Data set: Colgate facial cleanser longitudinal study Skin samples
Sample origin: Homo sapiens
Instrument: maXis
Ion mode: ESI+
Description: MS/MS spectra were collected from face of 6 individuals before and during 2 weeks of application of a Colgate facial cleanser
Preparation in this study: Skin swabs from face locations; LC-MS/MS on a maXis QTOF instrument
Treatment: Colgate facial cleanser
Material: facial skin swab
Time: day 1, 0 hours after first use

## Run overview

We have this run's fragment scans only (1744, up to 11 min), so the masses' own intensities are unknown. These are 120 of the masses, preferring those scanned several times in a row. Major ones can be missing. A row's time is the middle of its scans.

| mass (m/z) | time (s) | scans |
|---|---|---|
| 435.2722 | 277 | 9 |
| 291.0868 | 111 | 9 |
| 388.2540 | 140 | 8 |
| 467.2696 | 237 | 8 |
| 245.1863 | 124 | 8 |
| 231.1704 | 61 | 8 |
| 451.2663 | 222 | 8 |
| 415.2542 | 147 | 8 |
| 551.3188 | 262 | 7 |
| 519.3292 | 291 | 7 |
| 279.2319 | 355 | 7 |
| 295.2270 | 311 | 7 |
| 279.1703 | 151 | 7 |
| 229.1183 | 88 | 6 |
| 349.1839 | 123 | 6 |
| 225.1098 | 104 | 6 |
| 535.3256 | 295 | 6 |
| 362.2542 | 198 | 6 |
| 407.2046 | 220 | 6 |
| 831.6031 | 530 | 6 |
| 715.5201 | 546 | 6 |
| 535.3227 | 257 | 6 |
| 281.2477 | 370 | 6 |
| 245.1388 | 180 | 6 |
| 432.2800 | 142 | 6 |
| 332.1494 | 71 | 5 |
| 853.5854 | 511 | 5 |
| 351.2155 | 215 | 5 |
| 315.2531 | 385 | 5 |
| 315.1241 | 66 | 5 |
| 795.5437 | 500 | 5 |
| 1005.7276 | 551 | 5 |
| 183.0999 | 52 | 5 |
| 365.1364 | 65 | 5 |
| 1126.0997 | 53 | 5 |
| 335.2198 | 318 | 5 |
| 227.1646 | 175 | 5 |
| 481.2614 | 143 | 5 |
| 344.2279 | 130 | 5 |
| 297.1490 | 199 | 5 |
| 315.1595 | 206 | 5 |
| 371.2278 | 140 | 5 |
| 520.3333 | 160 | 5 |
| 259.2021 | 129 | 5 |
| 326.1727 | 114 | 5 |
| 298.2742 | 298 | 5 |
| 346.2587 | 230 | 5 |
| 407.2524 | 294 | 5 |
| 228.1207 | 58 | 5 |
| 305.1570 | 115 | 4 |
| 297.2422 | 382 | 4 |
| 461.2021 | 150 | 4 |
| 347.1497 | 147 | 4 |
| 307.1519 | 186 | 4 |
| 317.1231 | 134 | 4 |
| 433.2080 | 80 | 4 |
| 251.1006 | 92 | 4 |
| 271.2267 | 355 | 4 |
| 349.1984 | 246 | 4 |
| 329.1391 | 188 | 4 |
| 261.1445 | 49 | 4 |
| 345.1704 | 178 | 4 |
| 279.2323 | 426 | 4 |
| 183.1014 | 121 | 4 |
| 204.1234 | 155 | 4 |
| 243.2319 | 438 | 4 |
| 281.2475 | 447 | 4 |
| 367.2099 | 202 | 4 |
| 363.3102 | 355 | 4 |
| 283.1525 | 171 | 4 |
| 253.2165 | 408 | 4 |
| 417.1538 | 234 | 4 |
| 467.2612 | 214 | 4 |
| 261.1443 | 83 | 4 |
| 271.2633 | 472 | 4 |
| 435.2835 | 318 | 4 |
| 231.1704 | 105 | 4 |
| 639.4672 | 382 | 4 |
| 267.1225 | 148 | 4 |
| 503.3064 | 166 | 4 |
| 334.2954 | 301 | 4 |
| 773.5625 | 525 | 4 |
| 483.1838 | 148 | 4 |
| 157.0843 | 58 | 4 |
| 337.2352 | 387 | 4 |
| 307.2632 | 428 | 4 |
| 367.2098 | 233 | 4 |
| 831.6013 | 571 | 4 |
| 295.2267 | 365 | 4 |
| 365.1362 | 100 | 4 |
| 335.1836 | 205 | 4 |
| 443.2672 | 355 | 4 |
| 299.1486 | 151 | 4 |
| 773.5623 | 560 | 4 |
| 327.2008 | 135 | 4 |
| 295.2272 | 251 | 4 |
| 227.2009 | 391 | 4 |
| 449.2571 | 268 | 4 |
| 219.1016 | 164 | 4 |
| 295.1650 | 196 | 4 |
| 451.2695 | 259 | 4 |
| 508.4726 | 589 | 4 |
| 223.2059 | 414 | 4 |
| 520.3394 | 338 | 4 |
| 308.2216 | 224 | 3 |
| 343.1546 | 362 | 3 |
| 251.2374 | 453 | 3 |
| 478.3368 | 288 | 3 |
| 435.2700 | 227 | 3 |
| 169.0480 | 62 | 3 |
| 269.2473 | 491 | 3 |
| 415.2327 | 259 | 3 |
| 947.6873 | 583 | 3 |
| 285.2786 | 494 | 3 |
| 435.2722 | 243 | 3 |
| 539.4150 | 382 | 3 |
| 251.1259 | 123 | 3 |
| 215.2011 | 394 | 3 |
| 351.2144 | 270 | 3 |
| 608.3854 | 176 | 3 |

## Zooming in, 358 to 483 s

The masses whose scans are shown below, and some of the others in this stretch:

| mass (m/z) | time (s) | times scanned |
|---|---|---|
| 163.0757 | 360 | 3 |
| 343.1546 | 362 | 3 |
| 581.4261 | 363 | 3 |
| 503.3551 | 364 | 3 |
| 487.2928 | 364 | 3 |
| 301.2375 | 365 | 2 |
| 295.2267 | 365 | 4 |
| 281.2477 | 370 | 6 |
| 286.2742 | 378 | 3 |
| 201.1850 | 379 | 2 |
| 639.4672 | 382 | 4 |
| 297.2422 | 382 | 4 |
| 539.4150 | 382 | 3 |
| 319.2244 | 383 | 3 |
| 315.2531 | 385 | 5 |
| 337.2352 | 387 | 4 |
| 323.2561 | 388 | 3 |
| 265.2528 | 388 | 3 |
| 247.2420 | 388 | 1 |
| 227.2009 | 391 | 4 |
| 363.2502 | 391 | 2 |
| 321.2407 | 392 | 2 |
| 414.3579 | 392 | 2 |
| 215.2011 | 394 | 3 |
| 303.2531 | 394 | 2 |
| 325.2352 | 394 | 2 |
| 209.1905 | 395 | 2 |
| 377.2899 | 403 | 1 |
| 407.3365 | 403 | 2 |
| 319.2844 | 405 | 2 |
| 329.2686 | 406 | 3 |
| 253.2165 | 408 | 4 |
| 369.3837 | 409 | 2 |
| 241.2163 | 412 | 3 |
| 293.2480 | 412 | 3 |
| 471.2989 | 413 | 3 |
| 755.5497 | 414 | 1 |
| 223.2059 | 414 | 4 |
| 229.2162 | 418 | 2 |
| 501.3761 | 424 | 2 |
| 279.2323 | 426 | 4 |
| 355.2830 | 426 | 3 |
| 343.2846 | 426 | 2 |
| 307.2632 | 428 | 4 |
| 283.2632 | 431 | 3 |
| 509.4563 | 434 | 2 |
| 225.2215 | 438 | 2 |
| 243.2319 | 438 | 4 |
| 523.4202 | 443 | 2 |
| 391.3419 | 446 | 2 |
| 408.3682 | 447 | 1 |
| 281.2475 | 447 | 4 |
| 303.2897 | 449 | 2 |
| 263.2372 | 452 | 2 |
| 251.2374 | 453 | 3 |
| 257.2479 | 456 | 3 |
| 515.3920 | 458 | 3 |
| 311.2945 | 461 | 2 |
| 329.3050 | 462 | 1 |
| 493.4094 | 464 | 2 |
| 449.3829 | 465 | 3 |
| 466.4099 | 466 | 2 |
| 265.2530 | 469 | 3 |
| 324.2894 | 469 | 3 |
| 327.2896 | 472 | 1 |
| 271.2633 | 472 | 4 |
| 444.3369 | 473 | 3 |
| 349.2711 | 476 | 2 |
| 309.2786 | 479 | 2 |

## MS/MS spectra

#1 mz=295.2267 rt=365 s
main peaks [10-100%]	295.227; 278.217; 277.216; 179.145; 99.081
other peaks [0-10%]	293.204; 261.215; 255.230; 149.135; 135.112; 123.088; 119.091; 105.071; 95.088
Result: Ion C18H31O3+, likely [M+H]+ of C18H30O3; structure open. Estimated probability 0.95.
Peaks: 295.227 = C18H31O3+ precursor | 277.216 = C18H29O2+ (loss of H2O) | 99.081 = C6H11O+ (loss of C12H20O2)

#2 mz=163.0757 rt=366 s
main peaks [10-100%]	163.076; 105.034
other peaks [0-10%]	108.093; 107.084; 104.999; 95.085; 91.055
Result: The ion is C10H11O2+. May be an in-source fragment. Estimated probability 1.00.
Peaks: 163.076 = C10H11O2+ precursor | 105.034 = C7H5O+ (loss of C3H6O) | 91.055 = C7H7+ (loss of C3H4O2)

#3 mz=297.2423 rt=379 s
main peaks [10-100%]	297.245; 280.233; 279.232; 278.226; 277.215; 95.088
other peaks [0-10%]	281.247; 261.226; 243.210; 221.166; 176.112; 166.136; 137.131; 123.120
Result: The ion is C18H33O3+. Estimated probability 1.00.
Peaks: 297.245 = C18H33O3+ precursor | 279.232 = C18H31O2+ (loss of H2O)

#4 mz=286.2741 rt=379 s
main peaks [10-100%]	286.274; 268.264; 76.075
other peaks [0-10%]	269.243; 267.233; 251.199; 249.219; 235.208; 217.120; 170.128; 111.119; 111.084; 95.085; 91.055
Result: Ion C17H36NO2+, likely [M+H]+ of C17H35NO2; structure open. Estimated probability 0.96. Class: Fatty Acyls.
Peaks: 286.274 = C17H36NO2+ precursor | 268.264 = C17H34NO+ (loss of H2O) | 95.085 = C7H11+ | 91.055 = C7H7+ | 76.075 = C3H10NO+
Chance of each structure for C17H35NO2 [M+H]+: N-(2-hydroxypropyl)tetradecanamide, CCCCCCCCCCCCCC(=O)NCC(C)O 0.38 | something else 0.62

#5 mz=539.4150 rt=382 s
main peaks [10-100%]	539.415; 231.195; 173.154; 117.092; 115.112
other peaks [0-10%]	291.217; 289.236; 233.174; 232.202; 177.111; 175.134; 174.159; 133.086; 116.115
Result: Ion C28H59O9+, likely [M+H]+ of C28H58O9; structure open. Estimated probability 0.98. Class: Organooxygen compounds.
Peaks: 539.415 = C28H59O9+ precursor | 291.217 = C15H31O5+ | 231.195 = C13H27O3+ | 177.111 = C8H17O4+ | 173.154 = C10H21O2+ | 133.086 = C6H13O3+ | 117.092 = C6H13O2+ | 115.112 = C7H15O+
Chance of each structure for C28H58O9 [M+H]+: CCCCOC(C)COC(C)COC(C)COC(C)COC(C)COC(C)COC(C)COC(C)CO 0.17 | CCCCOCC(C)OCC(C)OCC(C)OCC(C)OCC(C)OCC(C)OCC(C)OCC(C)O 0.15 | something else 0.68

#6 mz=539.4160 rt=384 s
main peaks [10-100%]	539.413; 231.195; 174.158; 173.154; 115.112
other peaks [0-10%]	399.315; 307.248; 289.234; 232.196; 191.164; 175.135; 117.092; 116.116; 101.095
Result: The ion is C28H59O9+. Estimated probability 1.00. Class: Organooxygen compounds.
Peaks: 539.413 = C28H59O9+ precursor | 231.195 = C13H27O3+ | 173.154 = C10H21O2+ | 117.092 = C6H13O2+ | 115.112 = C7H15O+

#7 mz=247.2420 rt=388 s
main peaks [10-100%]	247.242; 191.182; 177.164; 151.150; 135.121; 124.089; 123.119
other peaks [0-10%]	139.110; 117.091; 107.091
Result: The ion is C18H31+. Another ion of the same compound would help confirm this. Much of the strong signal is not assigned to this ion.

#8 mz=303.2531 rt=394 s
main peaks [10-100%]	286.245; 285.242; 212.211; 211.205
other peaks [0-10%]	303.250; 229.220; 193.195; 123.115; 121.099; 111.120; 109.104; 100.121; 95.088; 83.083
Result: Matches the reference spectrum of MG 14:0: C17H34O4, ion [M+H]+. Belongs to monoacylglycerol.
Peaks: 303.250 = C17H35O4+ precursor | 285.242 = C17H33O3+ (loss of H2O) | 211.205 = C14H27O+ (loss of C3H8O3) | 193.195 = C14H25+

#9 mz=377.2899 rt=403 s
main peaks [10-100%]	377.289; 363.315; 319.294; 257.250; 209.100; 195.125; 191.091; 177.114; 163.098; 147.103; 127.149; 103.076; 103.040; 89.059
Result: Ion formula probably C20H41O6+.

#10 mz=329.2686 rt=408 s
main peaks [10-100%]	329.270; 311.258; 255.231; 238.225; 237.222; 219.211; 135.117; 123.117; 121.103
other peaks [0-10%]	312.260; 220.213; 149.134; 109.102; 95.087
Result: The ion is C19H37O4+. Estimated probability 1.00.
Peaks: 329.270 = C19H37O4+ precursor | 311.258 = C19H35O3+ (loss of H2O) | 255.231 = C16H31O2+ (loss of C3H6O2) | 237.222 = C16H29O+ (loss of C3H8O3) | 219.211 = C16H27+ | 149.134 = C11H17+ | 135.117 = C10H15+ | 123.117 = C9H15+ | 109.102 = C8H13+

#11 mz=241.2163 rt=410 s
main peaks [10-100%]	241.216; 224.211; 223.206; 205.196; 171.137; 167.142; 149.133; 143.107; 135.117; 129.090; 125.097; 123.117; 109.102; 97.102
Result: Ion C15H29O2+, likely [M+H]+ of C15H28O2; structure open. Estimated probability 0.93.
Peaks: 241.216 = C15H29O2+ precursor | 223.206 = C15H27O+ (loss of H2O) | 205.196 = C15H25+ (loss of 2 H2O) | 171.137 = C10H19O2+ (loss of C5H10) | 167.142 = C11H19O+ (loss of C4H10O) | 143.107 = C8H15O2+ (loss of C7H14) | 129.090 = C7H13O2+ (loss of C8H16) | 125.097 = C8H13O+ (loss of C7H16O) | 123.117 = C9H15+ (loss of C6H14O2) | 109.102 = C8H13+ (loss of C7H16O2) | 97.102 = C7H13+ (loss of C8H16O2)

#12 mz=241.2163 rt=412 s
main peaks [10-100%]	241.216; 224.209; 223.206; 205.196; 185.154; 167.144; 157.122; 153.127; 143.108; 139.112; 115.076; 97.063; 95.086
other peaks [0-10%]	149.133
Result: Ion C15H29O2+, likely [M+H]+ of C15H28O2; structure open. Estimated probability 0.94.
Peaks: 241.216 = C15H29O2+ precursor | 223.206 = C15H27O+ (loss of H2O) | 205.196 = C15H25+ (loss of 2 H2O) | 185.154 = C11H21O2+ (loss of C4H8) | 157.122 = C9H17O2+ (loss of C6H12) | 153.127 = C10H17O+ (loss of C5H12O) | 139.112 = C9H15O+ (loss of C6H14O) | 115.076 = C6H11O2+ (loss of C9H18) | 95.086 = C7H11+ (loss of C8H18O2)

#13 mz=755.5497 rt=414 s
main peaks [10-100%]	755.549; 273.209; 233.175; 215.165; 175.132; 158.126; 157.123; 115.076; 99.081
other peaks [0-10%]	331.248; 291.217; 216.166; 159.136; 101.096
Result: By mass alone: 157.123 C9H17O2+, 115.076 C6H11O2+, 101.096 C6H13O+, 99.081 C6H11O+.

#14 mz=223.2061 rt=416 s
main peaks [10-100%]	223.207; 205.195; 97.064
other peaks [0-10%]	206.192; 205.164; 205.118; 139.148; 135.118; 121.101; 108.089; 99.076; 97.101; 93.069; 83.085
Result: Comes out with scan 11, and together they fit one molecule, C15H28O2, as [M+H]+ there and [M+H-H2O]+ here. The ion is then C15H27O+.
Peaks: 223.207 = C15H27O+ precursor | 205.195 = C15H25+ (loss of H2O) | 139.148 = C10H19+ (loss of C5H8O) | 121.101 = C9H13+ (loss of C6H14O) | 97.101 = C7H13+ (loss of C8H14O) | 97.064 = C6H9O+ (loss of C9H18) | 93.069 = C7H9+ (loss of C8H18O) | 83.085 = C6H11+ (loss of C9H16O)

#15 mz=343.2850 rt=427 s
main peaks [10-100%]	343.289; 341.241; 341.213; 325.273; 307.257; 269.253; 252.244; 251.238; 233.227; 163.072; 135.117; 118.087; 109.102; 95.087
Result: Likely the lipid MG 17:1 (C20H38O4, [M+H]+). Estimated probability 0.75.
Peaks: 343.289 = C20H39O4+ precursor | 325.273 = C20H37O3+ (loss of H2O) | 251.238 = C17H31O+ (loss of C3H8O3) | 233.227 = C17H29+ | 135.117 = C10H15+ | 109.102 = C8H13+

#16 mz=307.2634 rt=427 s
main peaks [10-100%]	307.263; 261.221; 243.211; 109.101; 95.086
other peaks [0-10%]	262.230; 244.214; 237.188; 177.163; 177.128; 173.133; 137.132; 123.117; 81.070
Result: Appears at about the same time as scan 15, and together they fit one molecule, C20H38O4, as [M+H]+ there and [M+H-2H2O]+ here. So this ion is probably C20H35O2+.
Peaks: 307.263 = C20H35O2+ precursor | 262.230 = C18H30O+• | 261.221 = C18H29O+ (loss of C2H6O) | 243.211 = C18H27+ | 177.163 = C13H21+ (loss of C7H14O2) | 177.128 = C12H17O+ (loss of C8H18O) | 137.132 = C10H17+ (loss of C10H18O2) | 123.117 = C9H15+ (loss of C11H20O2) | 109.101 = C8H13+ (loss of C12H22O2) | 95.086 = C7H11+ | 81.070 = C6H9+

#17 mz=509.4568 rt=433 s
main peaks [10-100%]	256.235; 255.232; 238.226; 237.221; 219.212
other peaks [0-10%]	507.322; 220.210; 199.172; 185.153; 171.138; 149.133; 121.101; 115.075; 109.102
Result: The ion is C32H61O4+. Estimated probability 1.00.
Peaks: 255.232 = C16H31O2+ | 237.221 = C16H29O+ | 185.153 = C11H21O2+ | 171.138 = C10H19O2+ | 149.133 = C11H17+ | 121.101 = C9H13+ | 109.102 = C8H13+

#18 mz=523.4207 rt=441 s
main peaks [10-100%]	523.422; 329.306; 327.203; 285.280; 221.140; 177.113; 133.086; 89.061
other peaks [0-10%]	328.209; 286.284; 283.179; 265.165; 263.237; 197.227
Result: Ion C28H59O8+, likely [M+H]+ of C28H58O8; structure open. Estimated probability 0.94. Class: Organooxygen compounds.
Peaks: 523.422 = C28H59O8+ precursor | 329.306 = C20H41O3+ (loss of C8H18O5) | 327.203 = C14H31O8+ (loss of C14H28) | 285.280 = C18H37O2+ | 265.165 = C12H25O6+ | 263.237 = C18H31O+ | 197.227 = C14H29+
Chance of each structure for C28H58O8 [M+H]+: CCCCCCCCCCCCCCOCCOCCOCCOCCOCCOCCOCCO 0.45 | something else 0.55

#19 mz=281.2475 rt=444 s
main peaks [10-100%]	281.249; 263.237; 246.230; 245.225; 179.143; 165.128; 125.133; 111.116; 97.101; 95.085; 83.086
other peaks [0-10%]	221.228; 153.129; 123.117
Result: The ion is C18H33O2+. Estimated probability 1.00. Class: Fatty Acyls.
Peaks: 281.249 = C18H33O2+ precursor | 263.237 = C18H31O+ (loss of H2O) | 179.143 = C12H19O+ (loss of C6H14O) | 165.128 = C11H17O+ (loss of C7H16O) | 125.133 = C9H17+ (loss of C9H16O2) | 123.117 = C9H15+ (loss of C9H18O2) | 111.116 = C8H15+ (loss of C10H18O2) | 97.101 = C7H13+ (loss of C11H20O2) | 95.085 = C7H11+ (loss of C11H22O2) | 83.086 = C6H11+ (loss of C12H22O2)

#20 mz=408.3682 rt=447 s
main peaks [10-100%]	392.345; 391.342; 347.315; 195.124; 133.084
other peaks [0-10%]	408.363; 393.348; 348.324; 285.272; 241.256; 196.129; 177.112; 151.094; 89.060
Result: The ion is C22H50NO5+. Another ion of the same compound would help confirm this. Estimated probability 0.93.
Peaks: 391.342 = C22H47O5+ (loss of NH3) | 347.315 = C20H43O4+ (loss of C2H7NO)

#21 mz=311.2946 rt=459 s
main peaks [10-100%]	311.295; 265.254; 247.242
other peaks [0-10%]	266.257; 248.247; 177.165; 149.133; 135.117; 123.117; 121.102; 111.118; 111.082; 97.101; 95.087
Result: Ion C20H39O2+, likely [M+H]+ of C20H38O2; structure open. Estimated probability 0.97.
Peaks: 311.295 = C20H39O2+ precursor | 265.254 = C18H33O+ (loss of C2H6O) | 247.242 = C18H31+ | 149.133 = C11H17+ | 135.117 = C10H15+ | 123.117 = C9H15+ (loss of C11H24O2) | 121.102 = C9H13+ | 111.118 = C8H15+ | 97.101 = C7H13+

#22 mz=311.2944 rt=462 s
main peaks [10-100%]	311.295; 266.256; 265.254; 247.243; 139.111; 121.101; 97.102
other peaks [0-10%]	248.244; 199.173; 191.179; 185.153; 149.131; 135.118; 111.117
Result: The ion is C20H39O2+. Estimated probability 1.00. Class: Fatty Acyls.
Peaks: 311.295 = C20H39O2+ precursor | 265.254 = C18H33O+ (loss of C2H6O) | 247.243 = C18H31+ | 185.153 = C11H21O2+ (loss of C9H18) | 139.111 = C9H15O+ (loss of C11H24O) | 135.118 = C10H15+ | 121.101 = C9H13+ | 111.117 = C8H15+ | 97.102 = C7H13+

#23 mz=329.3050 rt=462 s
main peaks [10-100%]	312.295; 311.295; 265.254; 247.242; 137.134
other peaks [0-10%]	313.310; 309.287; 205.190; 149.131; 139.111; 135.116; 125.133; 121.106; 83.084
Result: The ion is C20H41O3+. Another ion of the same compound would help confirm this. Estimated probability 0.91.
Peaks: 311.295 = C20H39O2+ (loss of H2O) | 265.254 = C18H33O+ | 247.242 = C18H31+ | 135.116 = C10H15+ | 125.133 = C9H17+

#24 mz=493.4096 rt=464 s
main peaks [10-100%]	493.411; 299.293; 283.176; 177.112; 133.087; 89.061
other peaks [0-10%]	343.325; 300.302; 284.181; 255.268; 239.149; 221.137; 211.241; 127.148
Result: Ion C27H57O7+, likely [M+H]+ of C27H56O7; structure open. Estimated probability 0.99. Class: Organooxygen compounds.
Peaks: 493.411 = C27H57O7+ precursor | 283.176 = C12H27O7+ | 255.268 = C17H35O+ | 239.149 = C10H23O6+ | 211.241 = C15H31+ | 127.148 = C9H19+
Chance of each structure for C27H56O7 [M+H]+: CCCCCCCCCCCCCCCOCCOCCOCCOCCOCCOCCO 0.45 | CC(C)CCCC(C)CCCC(C)CCOCCOCCOCCOCCOCCOCCO 0.04 | something else 0.51

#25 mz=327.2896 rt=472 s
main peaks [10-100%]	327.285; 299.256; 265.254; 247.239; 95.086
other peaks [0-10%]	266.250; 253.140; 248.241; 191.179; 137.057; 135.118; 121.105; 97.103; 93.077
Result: A weak lead: FA 18:1 ester of ethylene glycol, C20H38O3, [M+H]+. Estimated probability 0.58.
Peaks: 265.254 = C18H33O+ (loss of C2H6O2) | 95.086 = C7H11+

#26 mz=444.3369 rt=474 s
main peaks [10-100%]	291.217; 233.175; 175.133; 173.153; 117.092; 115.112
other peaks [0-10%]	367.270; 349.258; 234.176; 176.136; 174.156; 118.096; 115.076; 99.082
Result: By mass alone: 117.092 C6H13O2+, 115.112 C7H15O+, 115.076 C6H11O2+.

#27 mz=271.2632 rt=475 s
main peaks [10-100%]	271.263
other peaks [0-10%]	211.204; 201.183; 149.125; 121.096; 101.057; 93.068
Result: Ion C17H35O2+, likely [M+H]+ of C17H34O2; structure open.

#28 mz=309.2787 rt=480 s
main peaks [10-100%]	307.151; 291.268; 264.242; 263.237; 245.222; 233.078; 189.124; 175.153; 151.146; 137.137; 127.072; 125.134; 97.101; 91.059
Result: Losses from the precursor: H2O to 291.268, C2H6O to 263.237. By mass alone: 97.101 C7H13+.

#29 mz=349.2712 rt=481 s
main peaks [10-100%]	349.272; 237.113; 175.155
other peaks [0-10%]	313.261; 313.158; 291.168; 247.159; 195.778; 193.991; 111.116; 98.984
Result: Appears at about the same time as scan 25, and together they fit one molecule, C20H38O3, as [M+H]+ there and [M+Na]+ here. The ion is then C20H38NaO3+.

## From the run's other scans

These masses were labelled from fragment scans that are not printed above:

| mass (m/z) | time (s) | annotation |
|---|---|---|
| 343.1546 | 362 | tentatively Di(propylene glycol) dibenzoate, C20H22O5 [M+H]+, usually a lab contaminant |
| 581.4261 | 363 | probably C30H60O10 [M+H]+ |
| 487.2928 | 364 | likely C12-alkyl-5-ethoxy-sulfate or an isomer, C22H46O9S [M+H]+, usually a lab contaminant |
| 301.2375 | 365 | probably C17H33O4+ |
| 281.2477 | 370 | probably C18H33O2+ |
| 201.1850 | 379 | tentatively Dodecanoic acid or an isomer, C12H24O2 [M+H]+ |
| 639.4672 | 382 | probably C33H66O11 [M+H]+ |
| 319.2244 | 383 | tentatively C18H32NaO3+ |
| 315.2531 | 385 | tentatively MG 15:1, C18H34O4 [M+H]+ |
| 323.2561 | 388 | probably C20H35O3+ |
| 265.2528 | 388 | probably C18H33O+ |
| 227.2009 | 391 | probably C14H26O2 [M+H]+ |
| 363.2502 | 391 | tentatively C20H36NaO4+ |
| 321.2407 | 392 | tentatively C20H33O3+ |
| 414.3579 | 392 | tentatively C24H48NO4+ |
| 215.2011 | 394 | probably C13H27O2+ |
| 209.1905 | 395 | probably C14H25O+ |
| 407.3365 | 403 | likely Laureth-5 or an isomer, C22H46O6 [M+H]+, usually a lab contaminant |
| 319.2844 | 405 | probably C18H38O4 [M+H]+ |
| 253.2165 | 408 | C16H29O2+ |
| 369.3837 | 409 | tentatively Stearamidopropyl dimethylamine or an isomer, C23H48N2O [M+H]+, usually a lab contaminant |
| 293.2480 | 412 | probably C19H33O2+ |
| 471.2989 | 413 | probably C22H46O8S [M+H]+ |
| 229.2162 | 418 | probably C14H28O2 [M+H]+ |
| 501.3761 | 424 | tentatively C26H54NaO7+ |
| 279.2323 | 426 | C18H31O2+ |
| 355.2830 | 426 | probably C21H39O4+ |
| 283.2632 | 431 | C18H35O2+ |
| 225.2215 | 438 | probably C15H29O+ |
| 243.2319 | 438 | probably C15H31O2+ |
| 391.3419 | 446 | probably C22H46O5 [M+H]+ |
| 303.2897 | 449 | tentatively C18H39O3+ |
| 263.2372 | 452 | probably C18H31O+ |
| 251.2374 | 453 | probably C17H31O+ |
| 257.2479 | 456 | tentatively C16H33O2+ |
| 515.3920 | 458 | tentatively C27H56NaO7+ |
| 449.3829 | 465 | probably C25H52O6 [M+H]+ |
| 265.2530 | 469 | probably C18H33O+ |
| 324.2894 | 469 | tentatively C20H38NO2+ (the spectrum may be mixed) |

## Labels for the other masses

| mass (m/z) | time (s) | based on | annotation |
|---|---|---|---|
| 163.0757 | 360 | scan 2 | C10H11O2+ |
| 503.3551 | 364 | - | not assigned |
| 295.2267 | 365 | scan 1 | probably C18H30O3 [M+H]+ |
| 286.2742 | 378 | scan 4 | probably C17H35NO2 [M+H]+ |
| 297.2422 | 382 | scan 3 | C18H33O3+ |
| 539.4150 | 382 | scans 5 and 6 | probably C28H58O9 [M+H]+ |
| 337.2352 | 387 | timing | probably [M+Na]+ of the molecule that gives 315.2531 (tentatively MG 15:1) |
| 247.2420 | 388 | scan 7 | probably C18H31+ (the spectrum may be mixed) |
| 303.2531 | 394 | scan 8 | putatively MG 14:0, C17H34O4 [M+H]+ |
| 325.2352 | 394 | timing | probably [M+Na]+ of the molecule that gives 303.2531 (putatively MG 14:0) |
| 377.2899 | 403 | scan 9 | tentatively C20H41O6+ |
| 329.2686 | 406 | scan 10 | C19H37O4+ |
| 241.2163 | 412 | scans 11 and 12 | probably C15H28O2 [M+H]+ |
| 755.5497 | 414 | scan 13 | not assigned |
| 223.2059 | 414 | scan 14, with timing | probably [M+H-H2O]+ of the molecule that gives 241.2163 (C15H28O2) |
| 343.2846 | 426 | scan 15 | likely MG 17:1, C20H38O4 [M+H]+ |
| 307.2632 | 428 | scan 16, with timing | probably [M+H-2H2O]+ of the molecule that gives 343.2846 (likely MG 17:1) |
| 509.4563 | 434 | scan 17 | C32H61O4+ |
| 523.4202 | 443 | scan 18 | probably C28H58O8 [M+H]+ |
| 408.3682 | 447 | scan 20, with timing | probably [M+NH4]+ of the molecule that gives 391.3419 (C22H46O5) |
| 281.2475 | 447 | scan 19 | C18H33O2+ |
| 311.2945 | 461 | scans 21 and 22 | probably C20H38O2 [M+H]+ |
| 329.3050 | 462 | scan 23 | probably C20H41O3+ |
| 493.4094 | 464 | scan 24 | probably C27H56O7 [M+H]+ |
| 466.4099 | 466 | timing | probably [M+NH4]+ of the molecule that gives 449.3829 (C25H52O6) |
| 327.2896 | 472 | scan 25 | tentatively FA 18:1 ester of ethylene glycol, C20H38O3 [M+H]+, usually a lab contaminant |
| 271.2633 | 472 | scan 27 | probably C17H34O2 [M+H]+ |
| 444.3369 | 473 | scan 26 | not assigned |
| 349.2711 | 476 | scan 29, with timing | probably [M+Na]+ of the molecule that gives 327.2896 (tentatively FA 18:1 ester of ethylene glycol), usually a lab contaminant |
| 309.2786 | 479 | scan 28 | not assigned |

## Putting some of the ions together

- At 385 s, 2 masses probably come from one molecule, tentatively MG 15:1 (C18H34O4): 315.2531 [M+H]+ and 337.2352 [M+Na]+.
- At 394 s, 2 masses probably come from one molecule, putatively MG 14:0 (C17H34O4): 303.2531 [M+H]+ and 325.2352 [M+Na]+.
- At 412 s, 2 masses probably come from one molecule, C15H28O2: 241.2163 [M+H]+ and 223.2059 [M+H-H2O]+.
- At 426 s, 2 masses probably come from one molecule, likely MG 17:1 (C20H38O4): 343.2846 [M+H]+ and 307.2632 [M+H-2H2O]+.
- At 446 s, 2 masses probably come from one molecule, C22H46O5: 391.3419 [M+H]+ and 408.3682 [M+NH4]+.
- At 465 s, 2 masses probably come from one molecule, C25H52O6: 449.3829 [M+H]+ and 466.4099 [M+NH4]+.
- At 472 s, 2 masses probably come from one molecule, tentatively FA 18:1 ester of ethylene glycol (C20H38O3), usually a lab contaminant: 327.2896 [M+H]+ and 349.2711 [M+Na]+.